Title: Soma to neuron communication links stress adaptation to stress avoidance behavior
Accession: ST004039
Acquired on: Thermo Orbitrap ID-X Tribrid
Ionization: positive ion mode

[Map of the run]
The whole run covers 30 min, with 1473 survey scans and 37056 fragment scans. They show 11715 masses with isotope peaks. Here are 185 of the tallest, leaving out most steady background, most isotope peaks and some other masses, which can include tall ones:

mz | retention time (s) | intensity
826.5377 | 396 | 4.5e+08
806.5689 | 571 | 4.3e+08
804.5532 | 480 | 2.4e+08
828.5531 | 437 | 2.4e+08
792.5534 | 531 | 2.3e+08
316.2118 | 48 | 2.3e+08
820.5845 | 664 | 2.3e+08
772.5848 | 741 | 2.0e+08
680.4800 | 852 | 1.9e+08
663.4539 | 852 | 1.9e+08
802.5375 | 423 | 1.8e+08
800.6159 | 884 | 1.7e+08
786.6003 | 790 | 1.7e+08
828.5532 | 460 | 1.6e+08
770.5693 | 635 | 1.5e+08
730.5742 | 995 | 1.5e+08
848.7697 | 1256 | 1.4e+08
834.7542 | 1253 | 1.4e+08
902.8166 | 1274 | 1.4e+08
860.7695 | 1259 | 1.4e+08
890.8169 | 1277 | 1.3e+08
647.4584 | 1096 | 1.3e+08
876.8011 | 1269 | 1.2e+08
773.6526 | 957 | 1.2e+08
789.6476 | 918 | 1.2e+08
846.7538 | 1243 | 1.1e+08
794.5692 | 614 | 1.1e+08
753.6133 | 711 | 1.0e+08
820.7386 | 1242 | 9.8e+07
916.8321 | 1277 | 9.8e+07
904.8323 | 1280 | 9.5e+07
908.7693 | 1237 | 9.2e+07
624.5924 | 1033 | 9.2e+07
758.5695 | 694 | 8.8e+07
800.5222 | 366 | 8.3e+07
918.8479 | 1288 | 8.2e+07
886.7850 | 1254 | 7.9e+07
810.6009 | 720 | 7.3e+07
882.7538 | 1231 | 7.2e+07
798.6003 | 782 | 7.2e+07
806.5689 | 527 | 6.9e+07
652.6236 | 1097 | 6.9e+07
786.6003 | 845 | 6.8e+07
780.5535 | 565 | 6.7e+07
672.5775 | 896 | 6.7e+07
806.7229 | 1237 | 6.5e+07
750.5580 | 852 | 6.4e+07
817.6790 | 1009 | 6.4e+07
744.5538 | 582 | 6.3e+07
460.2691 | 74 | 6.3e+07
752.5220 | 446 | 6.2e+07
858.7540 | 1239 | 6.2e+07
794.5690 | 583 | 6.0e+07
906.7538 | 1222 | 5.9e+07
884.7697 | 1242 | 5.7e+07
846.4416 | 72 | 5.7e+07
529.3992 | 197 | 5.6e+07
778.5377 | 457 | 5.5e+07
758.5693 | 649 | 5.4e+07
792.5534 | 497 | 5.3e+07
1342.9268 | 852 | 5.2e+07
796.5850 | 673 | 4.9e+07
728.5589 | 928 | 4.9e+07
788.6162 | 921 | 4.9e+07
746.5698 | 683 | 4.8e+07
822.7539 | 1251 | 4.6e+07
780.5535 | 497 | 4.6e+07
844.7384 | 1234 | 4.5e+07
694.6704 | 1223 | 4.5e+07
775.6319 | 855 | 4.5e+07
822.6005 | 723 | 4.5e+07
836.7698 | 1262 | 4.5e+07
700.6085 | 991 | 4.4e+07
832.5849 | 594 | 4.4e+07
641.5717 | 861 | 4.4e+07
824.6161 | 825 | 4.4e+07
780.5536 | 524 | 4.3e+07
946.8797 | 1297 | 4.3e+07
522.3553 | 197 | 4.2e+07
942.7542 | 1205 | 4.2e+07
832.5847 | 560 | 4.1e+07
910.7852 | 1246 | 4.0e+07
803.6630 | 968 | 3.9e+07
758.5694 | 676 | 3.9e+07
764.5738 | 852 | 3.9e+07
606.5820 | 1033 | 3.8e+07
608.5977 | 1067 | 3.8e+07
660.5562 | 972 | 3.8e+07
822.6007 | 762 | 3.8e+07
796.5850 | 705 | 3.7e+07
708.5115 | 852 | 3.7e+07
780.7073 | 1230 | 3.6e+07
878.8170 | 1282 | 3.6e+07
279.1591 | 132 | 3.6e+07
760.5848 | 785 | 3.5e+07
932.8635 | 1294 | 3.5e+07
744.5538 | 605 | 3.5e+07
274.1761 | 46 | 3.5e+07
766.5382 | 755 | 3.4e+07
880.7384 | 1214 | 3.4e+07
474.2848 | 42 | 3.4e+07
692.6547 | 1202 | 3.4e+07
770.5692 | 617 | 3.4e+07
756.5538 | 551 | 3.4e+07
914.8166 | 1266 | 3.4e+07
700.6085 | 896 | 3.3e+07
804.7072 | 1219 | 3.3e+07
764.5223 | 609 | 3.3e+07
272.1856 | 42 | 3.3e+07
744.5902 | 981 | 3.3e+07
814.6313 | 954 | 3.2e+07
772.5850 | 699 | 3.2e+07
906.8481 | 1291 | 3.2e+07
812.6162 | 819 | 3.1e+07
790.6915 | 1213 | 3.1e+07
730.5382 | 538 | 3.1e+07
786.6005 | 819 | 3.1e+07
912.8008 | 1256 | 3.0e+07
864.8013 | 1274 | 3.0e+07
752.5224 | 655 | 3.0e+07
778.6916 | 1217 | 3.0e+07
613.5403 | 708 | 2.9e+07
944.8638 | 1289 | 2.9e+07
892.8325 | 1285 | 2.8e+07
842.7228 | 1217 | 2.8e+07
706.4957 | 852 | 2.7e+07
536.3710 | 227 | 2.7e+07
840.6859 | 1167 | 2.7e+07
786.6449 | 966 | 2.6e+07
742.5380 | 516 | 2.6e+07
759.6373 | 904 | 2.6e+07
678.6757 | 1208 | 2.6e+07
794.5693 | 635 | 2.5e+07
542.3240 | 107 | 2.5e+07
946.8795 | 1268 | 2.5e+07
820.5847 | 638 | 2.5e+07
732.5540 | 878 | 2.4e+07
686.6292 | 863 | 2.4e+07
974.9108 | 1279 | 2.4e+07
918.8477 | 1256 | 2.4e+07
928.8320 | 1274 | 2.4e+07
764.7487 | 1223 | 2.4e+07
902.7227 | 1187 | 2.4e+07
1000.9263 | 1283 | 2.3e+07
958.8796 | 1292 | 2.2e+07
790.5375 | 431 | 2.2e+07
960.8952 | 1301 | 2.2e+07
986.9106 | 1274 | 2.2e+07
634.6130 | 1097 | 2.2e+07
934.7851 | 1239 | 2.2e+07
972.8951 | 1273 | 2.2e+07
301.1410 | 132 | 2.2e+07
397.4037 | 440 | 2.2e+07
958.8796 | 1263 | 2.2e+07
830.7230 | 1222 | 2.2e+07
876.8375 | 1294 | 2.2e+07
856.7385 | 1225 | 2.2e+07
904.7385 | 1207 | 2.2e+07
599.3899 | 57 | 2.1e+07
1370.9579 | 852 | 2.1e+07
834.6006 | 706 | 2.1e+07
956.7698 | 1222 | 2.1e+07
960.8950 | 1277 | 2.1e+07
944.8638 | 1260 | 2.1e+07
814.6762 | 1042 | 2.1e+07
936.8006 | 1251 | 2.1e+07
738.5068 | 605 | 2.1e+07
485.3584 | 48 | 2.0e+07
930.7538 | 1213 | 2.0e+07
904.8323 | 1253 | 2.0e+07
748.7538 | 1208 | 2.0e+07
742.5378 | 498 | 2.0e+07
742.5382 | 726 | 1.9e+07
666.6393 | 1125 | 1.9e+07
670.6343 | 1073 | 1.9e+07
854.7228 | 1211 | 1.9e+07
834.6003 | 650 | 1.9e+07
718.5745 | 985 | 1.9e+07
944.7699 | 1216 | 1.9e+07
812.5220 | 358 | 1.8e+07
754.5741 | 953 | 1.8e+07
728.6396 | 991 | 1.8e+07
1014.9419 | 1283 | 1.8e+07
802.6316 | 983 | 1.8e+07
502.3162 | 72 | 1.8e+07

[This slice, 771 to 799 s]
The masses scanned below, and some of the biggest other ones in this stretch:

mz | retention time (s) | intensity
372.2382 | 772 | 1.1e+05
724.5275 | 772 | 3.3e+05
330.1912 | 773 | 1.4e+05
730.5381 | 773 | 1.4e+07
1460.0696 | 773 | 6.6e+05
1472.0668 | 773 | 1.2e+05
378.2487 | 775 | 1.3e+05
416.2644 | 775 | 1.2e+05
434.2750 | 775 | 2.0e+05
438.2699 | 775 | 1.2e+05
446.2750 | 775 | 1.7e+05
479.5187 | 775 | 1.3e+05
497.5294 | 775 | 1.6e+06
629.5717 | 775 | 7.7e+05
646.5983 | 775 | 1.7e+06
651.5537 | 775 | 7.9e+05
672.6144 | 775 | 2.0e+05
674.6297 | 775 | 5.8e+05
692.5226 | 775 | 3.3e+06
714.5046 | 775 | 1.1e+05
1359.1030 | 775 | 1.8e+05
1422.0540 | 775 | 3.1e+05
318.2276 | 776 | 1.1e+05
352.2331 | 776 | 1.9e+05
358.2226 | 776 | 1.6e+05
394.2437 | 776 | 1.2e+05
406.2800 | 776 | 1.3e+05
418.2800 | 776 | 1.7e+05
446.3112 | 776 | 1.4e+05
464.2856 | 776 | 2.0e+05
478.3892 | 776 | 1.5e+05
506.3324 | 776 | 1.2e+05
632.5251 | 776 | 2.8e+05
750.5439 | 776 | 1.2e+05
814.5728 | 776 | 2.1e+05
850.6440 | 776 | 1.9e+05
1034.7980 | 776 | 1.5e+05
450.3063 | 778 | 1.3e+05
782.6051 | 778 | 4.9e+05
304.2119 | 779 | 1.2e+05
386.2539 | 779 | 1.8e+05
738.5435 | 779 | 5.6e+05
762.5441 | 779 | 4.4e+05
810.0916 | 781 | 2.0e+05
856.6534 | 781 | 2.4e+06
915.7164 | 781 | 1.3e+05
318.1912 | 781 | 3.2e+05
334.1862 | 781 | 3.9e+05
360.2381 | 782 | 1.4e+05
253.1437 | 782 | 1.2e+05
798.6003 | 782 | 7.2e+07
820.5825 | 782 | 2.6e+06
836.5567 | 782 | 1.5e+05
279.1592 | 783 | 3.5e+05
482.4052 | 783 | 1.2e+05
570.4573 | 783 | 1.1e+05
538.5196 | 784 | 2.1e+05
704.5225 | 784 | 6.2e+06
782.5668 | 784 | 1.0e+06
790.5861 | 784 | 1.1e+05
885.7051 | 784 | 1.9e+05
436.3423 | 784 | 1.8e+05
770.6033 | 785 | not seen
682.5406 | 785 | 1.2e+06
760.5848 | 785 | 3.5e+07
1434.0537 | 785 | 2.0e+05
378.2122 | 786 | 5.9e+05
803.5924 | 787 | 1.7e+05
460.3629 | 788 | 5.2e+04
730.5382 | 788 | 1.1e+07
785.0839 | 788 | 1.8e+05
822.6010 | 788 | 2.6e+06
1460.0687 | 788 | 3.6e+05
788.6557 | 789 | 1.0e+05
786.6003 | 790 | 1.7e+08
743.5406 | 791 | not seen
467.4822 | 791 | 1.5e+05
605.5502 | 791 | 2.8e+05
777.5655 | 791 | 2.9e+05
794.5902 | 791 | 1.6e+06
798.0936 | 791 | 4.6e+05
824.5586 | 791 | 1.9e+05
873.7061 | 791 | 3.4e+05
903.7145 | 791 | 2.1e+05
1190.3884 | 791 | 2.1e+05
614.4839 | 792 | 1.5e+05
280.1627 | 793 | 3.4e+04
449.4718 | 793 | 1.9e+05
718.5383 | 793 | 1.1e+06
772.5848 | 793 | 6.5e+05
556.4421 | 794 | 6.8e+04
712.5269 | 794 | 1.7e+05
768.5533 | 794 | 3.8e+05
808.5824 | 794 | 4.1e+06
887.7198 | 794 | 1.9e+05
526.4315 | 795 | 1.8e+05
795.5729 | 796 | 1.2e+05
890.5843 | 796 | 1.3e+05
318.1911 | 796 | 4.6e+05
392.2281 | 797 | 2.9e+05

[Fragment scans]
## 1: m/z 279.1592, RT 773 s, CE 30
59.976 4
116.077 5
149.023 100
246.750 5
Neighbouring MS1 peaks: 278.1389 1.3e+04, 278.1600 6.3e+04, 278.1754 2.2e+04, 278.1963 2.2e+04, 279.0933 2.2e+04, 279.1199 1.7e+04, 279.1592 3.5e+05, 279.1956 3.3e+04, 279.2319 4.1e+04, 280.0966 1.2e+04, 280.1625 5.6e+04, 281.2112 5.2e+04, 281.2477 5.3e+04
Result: Tentative composition C16H23O4+. Class: Benzene and substituted derivatives.
Candidates for C16H22O4 [M+H]+, with the chance of each: Diisobutyl phthalate, CC(C)COC(=O)c1ccccc1C(=O)OCC(C)C, p=0.26 | Dibutyl phthalate, CCCCOC(=O)c1ccccc1C(=O)OCCCC, p=0.05 | Octyl hydrogen phthalate, CCCCCCCCOC(=O)c1ccccc1C(=O)O, p=0.04 | other, p=0.65
Assigned peaks: 149.023: C8H5O3+

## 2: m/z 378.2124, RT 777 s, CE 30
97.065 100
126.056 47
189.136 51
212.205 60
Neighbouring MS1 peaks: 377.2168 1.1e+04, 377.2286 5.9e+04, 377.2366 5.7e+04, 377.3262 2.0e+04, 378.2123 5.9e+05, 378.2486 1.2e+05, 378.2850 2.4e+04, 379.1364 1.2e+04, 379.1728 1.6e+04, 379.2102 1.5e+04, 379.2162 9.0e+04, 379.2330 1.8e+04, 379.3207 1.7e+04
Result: Composition C17H32NO8+; not identified further. A better scan would help confirm this.
Assigned peaks: 97.065: C6H9O+

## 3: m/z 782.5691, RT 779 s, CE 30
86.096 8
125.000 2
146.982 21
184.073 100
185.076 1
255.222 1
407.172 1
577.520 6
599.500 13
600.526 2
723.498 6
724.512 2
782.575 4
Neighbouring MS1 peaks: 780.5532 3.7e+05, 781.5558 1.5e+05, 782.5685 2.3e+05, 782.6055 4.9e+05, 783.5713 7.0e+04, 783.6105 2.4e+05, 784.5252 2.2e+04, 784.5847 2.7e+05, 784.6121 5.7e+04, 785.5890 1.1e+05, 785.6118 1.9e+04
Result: Composition C42H82NNaO8P+; not identified further. Class: Glycerophospholipids.
Assigned peaks: 86.096: C5H12N+ | 146.982: C2H5NaO4P+ | 577.520: C37H69O4+ | 599.500: C37H68NaO4+ | 782.575: C42H82NNaO8P+ precursor

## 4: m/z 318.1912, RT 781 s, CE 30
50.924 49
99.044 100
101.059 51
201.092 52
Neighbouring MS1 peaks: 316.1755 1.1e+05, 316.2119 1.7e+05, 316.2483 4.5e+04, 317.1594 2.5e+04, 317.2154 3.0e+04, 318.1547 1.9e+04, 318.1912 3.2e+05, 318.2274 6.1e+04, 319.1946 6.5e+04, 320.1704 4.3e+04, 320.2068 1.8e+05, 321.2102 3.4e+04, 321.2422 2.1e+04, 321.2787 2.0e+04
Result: Composition C15H28NO6+; not identified further. A better scan would help confirm this.
Assigned peaks: 99.044: C5H7O2+ | 101.059: C5H9O2+

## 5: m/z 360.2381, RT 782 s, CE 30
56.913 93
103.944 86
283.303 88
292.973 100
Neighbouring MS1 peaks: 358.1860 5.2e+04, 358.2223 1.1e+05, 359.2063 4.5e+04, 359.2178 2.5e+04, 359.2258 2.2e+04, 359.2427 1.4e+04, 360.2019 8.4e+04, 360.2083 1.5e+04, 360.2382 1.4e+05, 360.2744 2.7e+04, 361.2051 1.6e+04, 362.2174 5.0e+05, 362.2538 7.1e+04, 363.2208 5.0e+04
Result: Tentative composition C18H34NO6+. Another ion of the same compound would help confirm this. Much of the strong signal is not assigned to this ion.

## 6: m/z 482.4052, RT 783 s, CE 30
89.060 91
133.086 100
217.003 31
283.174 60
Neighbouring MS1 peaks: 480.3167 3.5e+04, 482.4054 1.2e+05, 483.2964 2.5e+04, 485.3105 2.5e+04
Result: C25H56NO7+; most likely C25H52O7 as [M+NH4]+. No structure assigned. A better scan would help confirm this.
Assigned peaks: 283.174: C12H27O7+

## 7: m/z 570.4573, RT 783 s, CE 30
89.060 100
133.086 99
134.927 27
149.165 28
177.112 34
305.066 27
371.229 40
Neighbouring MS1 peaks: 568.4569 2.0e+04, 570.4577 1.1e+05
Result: C29H64NO9+; most likely C29H60O9 as [M+NH4]+. No structure assigned. Class: Organooxygen compounds.
Candidates for C29H60O9 [M+NH4]+, with the chance of each: CCCCCCCCCCCC(C)OCCOCCOCCOCCOCCOCCOCCOCCO, p=0.26 | CCCCCCCCCCCCCOCCOCCOCCOCCOCCOCCOCCOCCO, p=0.14 | CCCCCCCCCCC(CC)OCCOCCOCCOCCOCCOCCOCCOCCO (in silico), p=0.04 | CCCCCCC(CCCCCC)OCCOCCOCCOCCOCCOCCOCCOCCO (in silico), p=0.03 | other, p=0.53
Assigned peaks: 89.060: C4H9O2+ | 133.086: C6H13O3+ | 177.112: C8H17O4+

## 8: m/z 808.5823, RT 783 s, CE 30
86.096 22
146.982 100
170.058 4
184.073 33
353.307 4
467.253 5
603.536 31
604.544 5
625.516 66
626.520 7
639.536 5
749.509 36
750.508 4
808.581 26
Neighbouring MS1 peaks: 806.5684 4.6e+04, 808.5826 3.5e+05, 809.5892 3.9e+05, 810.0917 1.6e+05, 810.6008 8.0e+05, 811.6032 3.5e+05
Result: Tentative: PC 36:2 (C44H84NO8P, [M+Na]+). Belongs to phosphatidylcholine.
Assigned peaks: 86.096: C5H12N+ | 146.982: C2H5NaO4P+ | 467.253: C23H41NaO6P+ | 749.509: C41H75NaO8P+ | 808.581: C44H84NNaO8P+ precursor

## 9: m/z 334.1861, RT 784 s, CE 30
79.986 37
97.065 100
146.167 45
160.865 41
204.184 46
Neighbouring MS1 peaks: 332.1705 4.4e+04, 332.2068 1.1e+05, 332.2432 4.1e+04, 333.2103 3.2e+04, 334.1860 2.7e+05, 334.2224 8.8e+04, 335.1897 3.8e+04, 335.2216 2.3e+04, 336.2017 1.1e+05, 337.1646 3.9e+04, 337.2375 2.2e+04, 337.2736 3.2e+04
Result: Composition C15H28NO7+; not identified further. A better scan would help confirm this. Much of the strong signal is not assigned to this ion.

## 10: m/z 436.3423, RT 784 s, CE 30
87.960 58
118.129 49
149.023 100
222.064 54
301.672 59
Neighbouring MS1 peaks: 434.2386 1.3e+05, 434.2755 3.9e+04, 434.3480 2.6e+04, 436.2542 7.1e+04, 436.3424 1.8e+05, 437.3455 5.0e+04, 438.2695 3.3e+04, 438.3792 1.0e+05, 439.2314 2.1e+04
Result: Tentative composition C26H46NO4+. Much of the strong signal is not assigned to this ion.

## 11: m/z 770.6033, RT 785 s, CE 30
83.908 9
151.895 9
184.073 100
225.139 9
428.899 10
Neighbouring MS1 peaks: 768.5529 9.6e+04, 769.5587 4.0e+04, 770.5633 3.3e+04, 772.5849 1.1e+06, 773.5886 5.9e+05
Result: Tentative composition C42H86NNaO7P+.

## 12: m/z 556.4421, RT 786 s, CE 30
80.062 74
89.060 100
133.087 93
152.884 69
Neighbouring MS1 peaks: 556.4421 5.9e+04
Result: Tentative composition C28H62NO9+. Class: Organooxygen compounds.
Candidates for C28H58O9 [M+NH4]+, with the chance of each: Octaethylene glycol monododecyl ether, CCCCCCCCCCCCOCCOCCOCCOCCOCCOCCOCCOCCO, p=0.30 | CCCCCCOCCOCCOCCOCCOCCOCCOCCOCCOCCCCCC, p=0.07 | CCCCCCCOCCOCCOCCOCCOCCOCCOCCOCCOCCCCC, p=0.06 | other, p=0.57
Assigned peaks: 89.060: C4H9O2+ | 133.087: C6H13O3+

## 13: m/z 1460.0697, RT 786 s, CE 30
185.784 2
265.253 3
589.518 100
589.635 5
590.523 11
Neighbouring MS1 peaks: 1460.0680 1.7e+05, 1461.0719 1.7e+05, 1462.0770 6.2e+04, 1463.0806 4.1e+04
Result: Tentative composition C80H153N2O16P2+. Another ion of the same compound would help confirm this. Much of the strong signal is not assigned to this ion.

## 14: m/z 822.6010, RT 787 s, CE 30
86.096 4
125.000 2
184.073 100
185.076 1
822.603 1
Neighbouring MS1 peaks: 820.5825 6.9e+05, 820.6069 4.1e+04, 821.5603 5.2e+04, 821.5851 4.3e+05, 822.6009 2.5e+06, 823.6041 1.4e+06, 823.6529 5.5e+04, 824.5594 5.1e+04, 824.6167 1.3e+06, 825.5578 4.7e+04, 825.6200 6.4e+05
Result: Tentative composition C47H85NO8P+.
Assigned peaks: 184.073: C5H15NO4P+ | 822.603: C47H85NO8P+ precursor

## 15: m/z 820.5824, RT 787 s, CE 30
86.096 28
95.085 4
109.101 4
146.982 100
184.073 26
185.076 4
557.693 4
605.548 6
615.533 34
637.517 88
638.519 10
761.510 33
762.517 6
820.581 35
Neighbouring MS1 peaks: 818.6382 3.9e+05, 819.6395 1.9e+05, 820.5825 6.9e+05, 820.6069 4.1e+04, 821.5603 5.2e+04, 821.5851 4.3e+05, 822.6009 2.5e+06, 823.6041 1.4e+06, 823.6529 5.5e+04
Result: Tentative composition C45H84NNaO8P+.
Assigned peaks: 86.096: C5H12N+ | 95.085: C7H11+ | 109.101: C8H13+ | 146.982: C2H5NaO4P+ | 761.510: C42H75NaO8P+ | 820.581: C45H84NNaO8P+ precursor

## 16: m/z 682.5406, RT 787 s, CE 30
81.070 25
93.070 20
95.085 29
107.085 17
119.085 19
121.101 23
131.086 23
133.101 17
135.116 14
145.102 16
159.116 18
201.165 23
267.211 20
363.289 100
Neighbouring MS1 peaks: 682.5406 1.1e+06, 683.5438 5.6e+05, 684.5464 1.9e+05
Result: Tentative composition C43H72NO5+.
Assigned peaks: 81.070: C6H9+ | 93.070: C7H9+ | 95.085: C7H11+ | 107.085: C8H11+ | 119.085: C9H11+ | 121.101: C9H13+ | 131.086: C10H11+ | 133.101: C10H13+ | 135.116: C10H15+ | 145.102: C11H13+ | 159.116: C12H15+ | 267.211: C20H27+ | 363.289: C23H39O3+

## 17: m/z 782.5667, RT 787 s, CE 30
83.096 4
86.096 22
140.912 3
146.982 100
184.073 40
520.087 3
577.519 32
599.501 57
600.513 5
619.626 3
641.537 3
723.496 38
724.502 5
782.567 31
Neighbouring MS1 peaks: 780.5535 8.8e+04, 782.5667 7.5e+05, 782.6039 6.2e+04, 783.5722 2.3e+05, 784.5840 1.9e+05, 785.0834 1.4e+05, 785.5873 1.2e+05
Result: [M+Na]+ of PC 34:1, C42H82NO8P.
Assigned peaks: 86.096: C5H12N+ | 146.982: C2H5NaO4P+ | 577.519: C37H69O4+ | 782.567: C42H82NNaO8P+ precursor

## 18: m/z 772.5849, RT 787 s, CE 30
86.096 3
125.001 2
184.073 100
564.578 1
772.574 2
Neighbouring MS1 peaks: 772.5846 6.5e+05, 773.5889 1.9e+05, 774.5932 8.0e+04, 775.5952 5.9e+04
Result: C43H83NO8P+; most likely C43H82NO8P as [M+H]+. No structure assigned. Class: Glycerophospholipids.
Assigned peaks: 184.073: C5H15NO4P+

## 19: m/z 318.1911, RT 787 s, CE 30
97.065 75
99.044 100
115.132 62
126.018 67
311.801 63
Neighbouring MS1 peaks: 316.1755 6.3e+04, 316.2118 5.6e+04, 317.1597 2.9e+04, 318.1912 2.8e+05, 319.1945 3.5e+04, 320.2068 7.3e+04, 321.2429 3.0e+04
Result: Tentative composition C15H28NO6+.
Assigned peaks: 97.065: C6H9O+ | 99.044: C5H7O2+ | 126.018: C5H4NO3+

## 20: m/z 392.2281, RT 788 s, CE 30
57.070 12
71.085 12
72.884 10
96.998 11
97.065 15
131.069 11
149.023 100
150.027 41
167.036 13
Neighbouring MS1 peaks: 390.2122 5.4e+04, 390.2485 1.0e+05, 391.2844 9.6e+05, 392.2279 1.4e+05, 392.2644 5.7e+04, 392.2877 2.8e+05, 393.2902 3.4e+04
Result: Tentative composition C18H34NO8+. The call may need more than this one scan. The spectrum may be mixed.
Assigned peaks: 57.070: C4H9+ | 71.085: C5H11+ | 97.065: C6H9O+ | 149.023: C8H5O3+

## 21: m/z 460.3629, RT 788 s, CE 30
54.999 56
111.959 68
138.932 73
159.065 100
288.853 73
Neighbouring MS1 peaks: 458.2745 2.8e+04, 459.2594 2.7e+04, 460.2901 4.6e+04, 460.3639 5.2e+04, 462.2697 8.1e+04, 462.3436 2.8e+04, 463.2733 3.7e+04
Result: Composition C25H50NO6+; not identified further. A better scan would help confirm this. Much of the strong signal is not assigned to this ion.

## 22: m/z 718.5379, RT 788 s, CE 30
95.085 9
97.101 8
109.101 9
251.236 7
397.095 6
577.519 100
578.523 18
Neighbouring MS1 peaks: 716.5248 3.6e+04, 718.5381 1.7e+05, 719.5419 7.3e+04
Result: phosphatidylethanolamine; PE 34:1; C39H76NO8P; [M+H]+.
Assigned peaks: 95.085: C7H11+ | 97.101: C7H13+ | 109.101: C8H13+ | 251.236: C17H31O+ | 577.519: C37H69O4+

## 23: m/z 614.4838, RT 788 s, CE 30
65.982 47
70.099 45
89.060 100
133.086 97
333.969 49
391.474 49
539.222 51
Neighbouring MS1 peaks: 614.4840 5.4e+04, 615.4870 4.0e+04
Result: Tentative composition C31H68NO10+.

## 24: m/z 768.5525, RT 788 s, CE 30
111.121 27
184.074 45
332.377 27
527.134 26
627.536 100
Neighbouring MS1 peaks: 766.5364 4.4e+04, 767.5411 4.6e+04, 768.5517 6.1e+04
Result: Tentative composition C43H79NO8P+. Class: Glycerophospholipids.
Assigned peaks: 184.074: C5H15NO4P+

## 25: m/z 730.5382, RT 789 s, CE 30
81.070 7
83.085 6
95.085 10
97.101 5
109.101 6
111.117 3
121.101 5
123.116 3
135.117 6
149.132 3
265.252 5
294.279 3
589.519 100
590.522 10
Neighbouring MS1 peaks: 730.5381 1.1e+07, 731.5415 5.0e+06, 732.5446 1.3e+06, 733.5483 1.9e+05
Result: [M+H]+ of PE 35:2, C40H76NO8P (rule-based lipid annotation).
Assigned peaks: 81.070: C6H9+ | 83.085: C6H11+ | 95.085: C7H11+ | 97.101: C7H13+ | 109.101: C8H13+ | 121.101: C9H13+ | 135.117: C10H15+ | 265.252: C18H33O+ | 589.519: C38H69O4+

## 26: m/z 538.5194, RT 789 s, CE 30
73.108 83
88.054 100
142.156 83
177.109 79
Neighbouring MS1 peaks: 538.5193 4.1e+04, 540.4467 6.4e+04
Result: Tentative composition C34H68NO3+. A better scan would help confirm this. Much of the strong signal is not assigned to this ion.

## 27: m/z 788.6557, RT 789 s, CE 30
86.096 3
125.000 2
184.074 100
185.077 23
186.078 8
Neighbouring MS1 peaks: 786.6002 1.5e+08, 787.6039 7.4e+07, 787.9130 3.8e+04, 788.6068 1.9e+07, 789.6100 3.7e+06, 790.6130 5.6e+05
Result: C45H91NO7P+; most likely C45H90NO7P as [M+H]+. No structure assigned. Class: Glycerophospholipids.
Assigned peaks: 184.074: C5H15NO4P+

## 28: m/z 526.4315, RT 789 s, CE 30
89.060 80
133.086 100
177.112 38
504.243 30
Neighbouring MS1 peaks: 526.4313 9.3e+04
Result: C27H60NO8+; most likely C27H56O8 as [M+NH4]+. No structure assigned. Class: Organooxygen compounds.

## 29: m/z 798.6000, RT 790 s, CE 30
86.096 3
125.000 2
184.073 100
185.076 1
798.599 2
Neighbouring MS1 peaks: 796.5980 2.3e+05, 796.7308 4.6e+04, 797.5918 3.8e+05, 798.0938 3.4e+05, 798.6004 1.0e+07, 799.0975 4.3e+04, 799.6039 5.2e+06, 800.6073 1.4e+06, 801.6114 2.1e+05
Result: Comes out with scan 15, and together they fit one molecule, C45H84NO8P, as [M+Na]+ there and [M+H]+ here. That would make the ion C45H85NO8P+.
Assigned peaks: 184.073: C5H15NO4P+ | 798.599: C45H85NO8P+ precursor

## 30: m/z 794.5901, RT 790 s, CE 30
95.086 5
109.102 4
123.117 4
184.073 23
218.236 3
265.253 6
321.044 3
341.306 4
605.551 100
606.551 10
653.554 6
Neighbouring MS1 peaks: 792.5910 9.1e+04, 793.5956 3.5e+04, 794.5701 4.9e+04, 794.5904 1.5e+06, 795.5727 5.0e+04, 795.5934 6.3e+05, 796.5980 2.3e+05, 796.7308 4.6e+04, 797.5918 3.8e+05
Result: Composition C42H85NO10P+; not identified further. Class: Glycerophospholipids.
Assigned peaks: 95.086: C7H11+ | 109.102: C8H13+ | 184.073: C5H15NO4P+ | 265.253: C18H33O+ | 605.551: C39H73O4+

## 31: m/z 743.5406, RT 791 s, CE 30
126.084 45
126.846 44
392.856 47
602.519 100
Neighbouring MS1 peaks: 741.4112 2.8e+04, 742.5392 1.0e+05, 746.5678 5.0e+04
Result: Tentative composition C41H77NO8P+. What was isolated is the M+1 isotope of that ion.

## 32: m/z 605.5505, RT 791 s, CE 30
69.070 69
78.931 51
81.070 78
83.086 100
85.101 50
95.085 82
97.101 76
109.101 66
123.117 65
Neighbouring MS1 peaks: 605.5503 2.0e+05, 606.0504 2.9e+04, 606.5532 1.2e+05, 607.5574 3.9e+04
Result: Elutes with scan 30, whose fragments include this mass, so it may be a piece formed before the scan. From this scan alone: Composition C39H73O4+; not identified further. Class: Glycerolipids.
Assigned peaks: 69.070: C5H9+ | 81.070: C6H9+ | 83.086: C6H11+ | 85.101: C6H13+ | 95.085: C7H11+ | 97.101: C7H13+ | 109.101: C8H13+ | 123.117: C9H15+

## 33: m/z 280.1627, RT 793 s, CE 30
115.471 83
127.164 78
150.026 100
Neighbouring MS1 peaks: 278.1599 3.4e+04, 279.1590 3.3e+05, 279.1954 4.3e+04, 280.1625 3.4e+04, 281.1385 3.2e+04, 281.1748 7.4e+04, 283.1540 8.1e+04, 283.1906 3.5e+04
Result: Composition C16H23O4+; not identified further. What was isolated is the M+1 isotope of that ion.

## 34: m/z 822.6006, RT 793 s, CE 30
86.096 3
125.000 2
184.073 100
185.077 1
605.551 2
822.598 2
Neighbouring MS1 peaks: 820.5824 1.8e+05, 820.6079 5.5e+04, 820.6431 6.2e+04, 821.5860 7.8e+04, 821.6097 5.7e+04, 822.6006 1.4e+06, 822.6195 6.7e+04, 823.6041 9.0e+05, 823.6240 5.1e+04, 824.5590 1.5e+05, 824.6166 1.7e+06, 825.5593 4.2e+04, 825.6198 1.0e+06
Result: Composition C47H85NO8P+; not identified further. Class: Glycerophospholipids.
Assigned peaks: 184.073: C5H15NO4P+ | 822.598: C47H85NO8P+ precursor

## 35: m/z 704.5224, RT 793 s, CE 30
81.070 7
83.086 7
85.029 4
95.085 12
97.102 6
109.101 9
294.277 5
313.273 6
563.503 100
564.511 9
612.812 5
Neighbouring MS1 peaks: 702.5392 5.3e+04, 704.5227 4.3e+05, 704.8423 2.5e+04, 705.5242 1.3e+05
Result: phosphatidylethanolamine; PE 33:1; C38H74NO8P; [M+H]+.
Assigned peaks: 81.070: C6H9+ | 83.086: C6H11+ | 85.029: C4H5O2+ | 95.085: C7H11+ | 97.102: C7H13+ | 109.101: C8H13+ | 313.273: C19H37O3+ | 563.503: C36H67O4+ | 564.511: C32H71NO4P+

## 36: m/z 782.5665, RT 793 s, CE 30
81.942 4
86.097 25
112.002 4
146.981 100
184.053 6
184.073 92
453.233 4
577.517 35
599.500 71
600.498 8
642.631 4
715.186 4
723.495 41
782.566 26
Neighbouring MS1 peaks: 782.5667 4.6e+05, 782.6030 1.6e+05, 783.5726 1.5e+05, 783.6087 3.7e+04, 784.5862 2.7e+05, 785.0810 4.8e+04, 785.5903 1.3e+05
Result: Composition C42H82NNaO8P+; not identified further. Class: Glycerophospholipids.
Assigned peaks: 86.097: C5H12N+ | 112.002: C4H2NO3+ | 146.981: C2H5NaO4P+ | 599.500: C37H68NaO4+ | 782.566: C42H82NNaO8P+ precursor

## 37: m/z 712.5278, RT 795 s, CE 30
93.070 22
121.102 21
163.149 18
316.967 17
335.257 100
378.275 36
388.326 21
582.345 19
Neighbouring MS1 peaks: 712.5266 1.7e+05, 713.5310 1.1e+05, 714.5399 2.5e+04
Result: Composition C40H75NO7P+; not identified further. Class: Glycerophospholipids.
Assigned peaks: 93.070: C7H9+ | 121.102: C9H13+ | 335.257: C21H35O3+ | 378.275: C19H41NO4P+

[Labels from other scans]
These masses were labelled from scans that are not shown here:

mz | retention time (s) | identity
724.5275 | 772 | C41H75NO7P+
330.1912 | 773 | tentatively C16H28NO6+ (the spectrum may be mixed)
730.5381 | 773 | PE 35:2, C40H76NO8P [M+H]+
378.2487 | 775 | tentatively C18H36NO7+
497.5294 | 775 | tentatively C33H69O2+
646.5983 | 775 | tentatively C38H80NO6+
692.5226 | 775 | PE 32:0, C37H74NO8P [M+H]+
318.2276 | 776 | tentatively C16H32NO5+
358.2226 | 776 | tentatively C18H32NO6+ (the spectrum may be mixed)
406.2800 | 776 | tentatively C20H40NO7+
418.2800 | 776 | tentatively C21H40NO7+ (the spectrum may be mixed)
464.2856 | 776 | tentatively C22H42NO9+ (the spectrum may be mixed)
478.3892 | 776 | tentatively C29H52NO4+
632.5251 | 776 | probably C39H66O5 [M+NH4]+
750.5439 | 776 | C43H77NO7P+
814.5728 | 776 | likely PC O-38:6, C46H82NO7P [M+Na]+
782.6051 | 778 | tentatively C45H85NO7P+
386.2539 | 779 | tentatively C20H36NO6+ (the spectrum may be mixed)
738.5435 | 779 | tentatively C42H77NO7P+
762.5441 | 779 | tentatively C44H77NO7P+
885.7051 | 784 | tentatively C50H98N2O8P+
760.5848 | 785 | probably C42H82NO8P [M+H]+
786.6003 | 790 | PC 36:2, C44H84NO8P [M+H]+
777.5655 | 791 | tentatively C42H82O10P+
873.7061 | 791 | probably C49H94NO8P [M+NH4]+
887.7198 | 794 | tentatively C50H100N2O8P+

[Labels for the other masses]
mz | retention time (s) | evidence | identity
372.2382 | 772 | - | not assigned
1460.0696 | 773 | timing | probably [2M+H]+ of the molecule that gives 730.5381 (PE 35:2)
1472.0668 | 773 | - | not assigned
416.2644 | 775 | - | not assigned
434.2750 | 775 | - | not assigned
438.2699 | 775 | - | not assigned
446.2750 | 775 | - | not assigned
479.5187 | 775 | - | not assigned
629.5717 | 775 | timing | probably [M+H]+ of the molecule that gives 646.5983 (tentatively C38H76O6)
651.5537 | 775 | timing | probably [M+Na]+ of the molecule that gives 646.5983 (tentatively C38H76O6)
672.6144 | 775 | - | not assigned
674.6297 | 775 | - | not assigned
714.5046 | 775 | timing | probably [M+Na]+ of the molecule that gives 692.5226 (PE 32:0)
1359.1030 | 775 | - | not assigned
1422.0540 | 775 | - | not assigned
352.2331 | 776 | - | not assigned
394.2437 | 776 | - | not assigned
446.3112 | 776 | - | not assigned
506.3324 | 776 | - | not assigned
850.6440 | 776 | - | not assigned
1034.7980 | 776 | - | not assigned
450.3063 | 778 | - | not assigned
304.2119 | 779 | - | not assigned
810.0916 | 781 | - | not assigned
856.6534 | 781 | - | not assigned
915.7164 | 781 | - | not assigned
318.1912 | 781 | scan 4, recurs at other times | probably C15H28NO6+ (perhaps background, or a peak's tail)
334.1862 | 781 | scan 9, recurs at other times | probably C15H28NO7+ (the spectrum may be mixed) (perhaps background, or a peak's tail)
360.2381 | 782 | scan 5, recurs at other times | tentatively C18H34NO6+ (the spectrum may be mixed) (perhaps background, or a peak's tail)
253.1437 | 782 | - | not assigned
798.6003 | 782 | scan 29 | tentatively C45H85NO8P+, which with 820.5825 and 836.5567 fits [M+H]+ of C45H84NO8P
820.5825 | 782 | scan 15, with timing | probably [M+Na]+ of the molecule that gives 798.6003 (tentatively C45H84NO8P)
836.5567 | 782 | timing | probably [M+K]+ of the molecule that gives 798.6003 (tentatively C45H84NO8P)
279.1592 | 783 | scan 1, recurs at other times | tentatively C16H23O4+ (perhaps background, or a peak's tail)
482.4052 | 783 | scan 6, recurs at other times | probably C25H52O7 [M+NH4]+ (perhaps background, or a peak's tail)
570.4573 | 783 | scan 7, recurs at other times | probably C29H60O9 [M+NH4]+ (perhaps background, or a peak's tail)
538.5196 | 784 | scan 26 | tentatively C34H68NO3+ (the spectrum may be mixed)
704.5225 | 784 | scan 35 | PE 33:1, C38H74NO8P [M+H]+
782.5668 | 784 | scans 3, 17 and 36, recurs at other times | PC 34:1, C42H82NO8P [M+Na]+ (perhaps background, or a peak's tail)
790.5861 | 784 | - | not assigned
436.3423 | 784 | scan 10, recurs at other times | tentatively C26H46NO4+ (the spectrum may be mixed) (perhaps background, or a peak's tail)
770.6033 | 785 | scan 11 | tentatively C42H86NNaO7P+ (not in the survey scan, so doubtful)
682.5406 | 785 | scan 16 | tentatively C43H72NO5+
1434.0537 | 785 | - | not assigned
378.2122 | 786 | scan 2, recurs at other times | probably C17H32NO8+ (perhaps background, or a peak's tail)
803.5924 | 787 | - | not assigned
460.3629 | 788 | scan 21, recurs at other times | probably C25H50NO6+ (the spectrum may be mixed) (perhaps background, or a peak's tail)
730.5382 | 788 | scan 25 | PE 35:2, C40H76NO8P [M+H]+
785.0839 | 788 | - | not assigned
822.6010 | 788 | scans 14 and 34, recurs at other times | tentatively C47H85NO8P+ (perhaps background, or a peak's tail)
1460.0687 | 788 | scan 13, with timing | probably [2M+H]+ of the molecule that gives 730.5382 (PE 35:2)
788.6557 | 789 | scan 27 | probably C45H90NO7P [M+H]+
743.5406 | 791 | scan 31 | perhaps an isotope peak of C41H77NO8P+ (not in the survey scan, so doubtful)
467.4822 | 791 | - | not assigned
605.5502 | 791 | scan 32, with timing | C39H73O4+, probably an in-source fragment of the molecule that gives 794.5902 (C42H85NO10P+)
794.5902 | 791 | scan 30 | C42H85NO10P+
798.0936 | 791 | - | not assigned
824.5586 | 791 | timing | probably [M+K]+ of the molecule that gives 786.6003 (PC 36:2)
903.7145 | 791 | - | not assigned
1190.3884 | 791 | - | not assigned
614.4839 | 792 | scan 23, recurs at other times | tentatively C31H68NO10+ (perhaps background, or a peak's tail)
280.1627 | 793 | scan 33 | perhaps an isotope peak of C16H23O4+
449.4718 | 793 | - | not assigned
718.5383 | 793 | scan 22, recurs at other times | PE 34:1, C39H76NO8P [M+H]+ (perhaps background, or a peak's tail)
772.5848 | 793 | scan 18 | probably C43H82NO8P [M+H]+
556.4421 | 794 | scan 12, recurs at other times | tentatively C28H62NO9+ (perhaps background, or a peak's tail)
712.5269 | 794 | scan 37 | C40H75NO7P+
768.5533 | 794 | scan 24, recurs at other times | tentatively C43H79NO8P+ (perhaps background, or a peak's tail)
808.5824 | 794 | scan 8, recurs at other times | tentatively PC 36:2 or an isomer, C44H84NO8P [M+Na]+ (perhaps background, or a peak's tail)
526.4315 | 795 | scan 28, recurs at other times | probably C27H56O8 [M+NH4]+ (perhaps background, or a peak's tail)
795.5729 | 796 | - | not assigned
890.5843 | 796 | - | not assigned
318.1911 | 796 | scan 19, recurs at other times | tentatively C15H28NO6+ (perhaps background, or a peak's tail)
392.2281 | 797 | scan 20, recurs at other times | tentatively C18H34NO8+ (the spectrum may be mixed) (perhaps background, or a peak's tail)

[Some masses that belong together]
- At 773 s, 2 masses probably come from one molecule, PE 35:2 (C40H76NO8P): 730.5381 [M+H]+ and 1460.0696 [2M+H]+.
- At 775 s, 2 masses probably come from one molecule, PE 32:0 (C37H74NO8P): 692.5226 [M+H]+ and 714.5046 [M+Na]+.
- At 775 s, 3 masses probably come from one molecule, C38H76O6: 646.5983 [M+NH4]+, 629.5717 [M+H]+ and 651.5537 [M+Na]+.
- At 782 s, 3 masses probably come from one molecule, C45H84NO8P: 798.6003 [M+H]+, 820.5825 [M+Na]+ and 836.5567 [M+K]+.
- At 788 s, 2 masses probably come from one molecule, PE 35:2 (C40H76NO8P): 730.5382 [M+H]+ and 1460.0687 [2M+H]+.
- At 790 s, 2 masses probably come from one molecule, PC 36:2 (C44H84NO8P): 786.6003 [M+H]+ and 824.5586 [M+K]+.